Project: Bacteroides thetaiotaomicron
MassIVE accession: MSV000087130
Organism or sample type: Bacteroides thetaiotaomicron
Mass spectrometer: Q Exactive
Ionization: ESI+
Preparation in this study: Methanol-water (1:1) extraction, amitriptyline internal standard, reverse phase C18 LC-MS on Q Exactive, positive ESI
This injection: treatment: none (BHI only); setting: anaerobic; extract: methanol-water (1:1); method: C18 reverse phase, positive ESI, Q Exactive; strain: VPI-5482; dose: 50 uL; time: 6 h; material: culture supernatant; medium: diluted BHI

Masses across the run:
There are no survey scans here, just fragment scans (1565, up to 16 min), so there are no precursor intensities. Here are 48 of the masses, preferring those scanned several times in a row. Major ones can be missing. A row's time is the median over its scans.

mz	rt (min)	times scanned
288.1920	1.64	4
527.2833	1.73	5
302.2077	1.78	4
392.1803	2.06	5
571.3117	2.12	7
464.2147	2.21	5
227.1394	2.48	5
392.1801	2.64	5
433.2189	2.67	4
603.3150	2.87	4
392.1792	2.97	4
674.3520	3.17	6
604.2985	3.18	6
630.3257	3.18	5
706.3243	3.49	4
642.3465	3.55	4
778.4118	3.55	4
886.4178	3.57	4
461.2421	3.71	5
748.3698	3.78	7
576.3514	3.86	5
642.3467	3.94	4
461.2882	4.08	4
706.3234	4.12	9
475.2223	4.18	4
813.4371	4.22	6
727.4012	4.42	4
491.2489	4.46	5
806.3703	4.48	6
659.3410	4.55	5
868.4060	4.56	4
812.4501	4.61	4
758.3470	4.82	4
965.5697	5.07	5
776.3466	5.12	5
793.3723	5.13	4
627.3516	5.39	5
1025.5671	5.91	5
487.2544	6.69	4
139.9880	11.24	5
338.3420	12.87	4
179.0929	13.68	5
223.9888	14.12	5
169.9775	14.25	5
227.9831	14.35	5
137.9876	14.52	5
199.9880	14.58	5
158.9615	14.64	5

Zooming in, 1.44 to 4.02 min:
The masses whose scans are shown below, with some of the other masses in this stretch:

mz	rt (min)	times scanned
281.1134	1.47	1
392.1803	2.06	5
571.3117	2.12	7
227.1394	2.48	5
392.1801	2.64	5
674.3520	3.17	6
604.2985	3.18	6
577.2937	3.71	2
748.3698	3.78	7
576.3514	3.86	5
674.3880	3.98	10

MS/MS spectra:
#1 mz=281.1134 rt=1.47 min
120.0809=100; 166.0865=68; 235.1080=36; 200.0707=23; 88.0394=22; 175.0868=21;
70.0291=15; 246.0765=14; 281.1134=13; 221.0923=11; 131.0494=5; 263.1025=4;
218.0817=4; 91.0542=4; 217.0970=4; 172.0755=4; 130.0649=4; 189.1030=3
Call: Neutral formula C13H16N2O5 ([M+H]+); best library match Asp-Phe, SMILES NC(CC(=O)O)C(O)=NC(Cc1ccccc1)C(=O)O. Class: Organic acids and derivatives / Carboxylic acids and derivatives.
Peak formulas, by exact mass: 70.0291 C3H4NO+; 88.0394 C3H6NO2+; 91.0542 C7H7+ benzyl/tropylium; 120.0809 C8H10N+ phenylalanine immonium; 130.0649 C9H8N+; 131.0494 C9H7O+; 166.0865 C9H12NO2+; 172.0755 C11H10NO+; 175.0868 C10H11N2O+; 189.1030 C11H13N2O+ loss of C2H4O4; 200.0707 C12H10NO2+; 217.0970 C12H13N2O2+ loss of CH2O2 + H2O; 218.0817 C12H12NO3+ loss of CH5NO2; 221.0923 C11H13N2O3+ (piece *C(N)C(O)=NC(Cc1ccccc1)C(=O)O); 235.1080 C12H15N2O3+ loss of CH2O2; 246.0765 C13H12NO4+ loss of H2O + NH3; 263.1025 C13H15N2O4+ loss of H2O; 281.1134 C13H17N2O5+ (precursor)

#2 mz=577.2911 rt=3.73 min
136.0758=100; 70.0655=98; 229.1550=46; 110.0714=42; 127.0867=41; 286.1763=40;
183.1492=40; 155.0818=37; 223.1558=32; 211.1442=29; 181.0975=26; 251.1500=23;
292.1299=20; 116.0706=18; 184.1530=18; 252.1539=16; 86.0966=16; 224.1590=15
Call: Fragments with one fitting formula: 155.0818 C7H11N2O2+, 136.0758 C8H10NO+, 127.0867 C6H11N2O+, 116.0706 C5H10NO2+, 110.0714 C5H8N3+, 86.0966 C5H12N+, 70.0655 C4H8N+.

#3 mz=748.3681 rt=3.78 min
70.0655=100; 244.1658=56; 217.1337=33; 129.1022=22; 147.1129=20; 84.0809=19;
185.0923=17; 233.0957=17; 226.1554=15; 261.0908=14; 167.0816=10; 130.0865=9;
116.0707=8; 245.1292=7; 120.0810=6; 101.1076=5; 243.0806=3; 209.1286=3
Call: Likely CSCCC(NC(=O)C(N)CCC(=O)O)C(=O)N1CCCC1C(=O)NC(Cc1ccccc1)C(=O)N1CCCC1C(=O)NC(CCCCN)C(=O)O or a close isomer (C35H53N7O9S, [M+H]+). (p = 0.78). Class: Polypeptides.
Peak formulas, by exact mass: 70.0655 C4H8N+; 84.0809 C5H10N+; 101.1076 C5H13N2+; 116.0707 C5H10NO2+; 120.0810 C8H10N+; 129.1022 C6H13N2O+; 130.0865 C6H12NO2+; 147.1129 C6H15N2O2+; 167.0816 C8H11N2O2+; 185.0923 C8H13N2O3+; 217.1337 C13H17N2O+; 226.1554 C11H20N3O2+; 244.1658 C11H22N3O3+; 245.1292 C14H17N2O2+

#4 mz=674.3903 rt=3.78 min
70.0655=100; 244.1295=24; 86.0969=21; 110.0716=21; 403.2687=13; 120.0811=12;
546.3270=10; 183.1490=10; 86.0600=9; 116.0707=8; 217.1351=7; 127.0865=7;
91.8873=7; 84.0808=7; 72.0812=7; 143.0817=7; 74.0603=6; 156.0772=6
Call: Tentatively CCC(C)C(NC(=O)C(CC(C)C)NC(=O)C1CCCN1C(=O)C(Cc1ccccc1)NC(=O)C(N)CC(N)=O)C(=O)NC(C)C(=O)O or a related isomer (C33H51N7O8, [M+H]+). (p = 0.52). Class: Polypeptides.
Peak formulas, by exact mass: 70.0655 C4H8N+; 72.0812 C4H10N+; 74.0603 C3H8NO+; 84.0808 C5H10N+; 86.0600 C4H8NO+; 86.0969 C5H12N+; 110.0716 C5H8N3+; 116.0707 C5H10NO2+; 120.0811 C8H10N+; 127.0865 C6H11N2O+; 143.0817 C6H11N2O2+; 156.0772 C6H10N3O2+; 183.1490 C10H19N2O+; 244.1295 C10H18N3O4+; 403.2687 C21H39O7+

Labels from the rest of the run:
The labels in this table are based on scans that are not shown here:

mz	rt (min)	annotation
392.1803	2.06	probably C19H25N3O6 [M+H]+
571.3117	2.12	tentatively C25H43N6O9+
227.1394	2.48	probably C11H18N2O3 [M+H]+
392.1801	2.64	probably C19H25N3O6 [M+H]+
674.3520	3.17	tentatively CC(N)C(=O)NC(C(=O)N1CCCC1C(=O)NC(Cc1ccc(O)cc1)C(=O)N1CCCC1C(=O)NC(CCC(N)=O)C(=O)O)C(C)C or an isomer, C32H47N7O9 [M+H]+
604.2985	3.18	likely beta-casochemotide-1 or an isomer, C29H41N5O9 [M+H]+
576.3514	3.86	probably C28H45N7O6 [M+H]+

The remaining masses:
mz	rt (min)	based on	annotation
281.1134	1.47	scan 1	putatively Asp-Phe, C13H16N2O5 [M+H]+
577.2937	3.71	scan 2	not assigned
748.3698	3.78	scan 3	likely CSCCC(NC(=O)C(N)CCC(=O)O)C(=O)N1CCCC1C(=O)NC(Cc1ccccc1)C(=O)N1CCCC1C(=O)NC(CCCCN)C(=O)O or an isomer, C35H53N7O9S [M+H]+
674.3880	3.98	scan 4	tentatively CCC(C)C(NC(=O)C(CC(C)C)NC(=O)C1CCCN1C(=O)C(Cc1ccccc1)NC(=O)C(N)CC(N)=O)C(=O)NC(C)C(=O)O or an isomer, C33H51N7O8 [M+H]+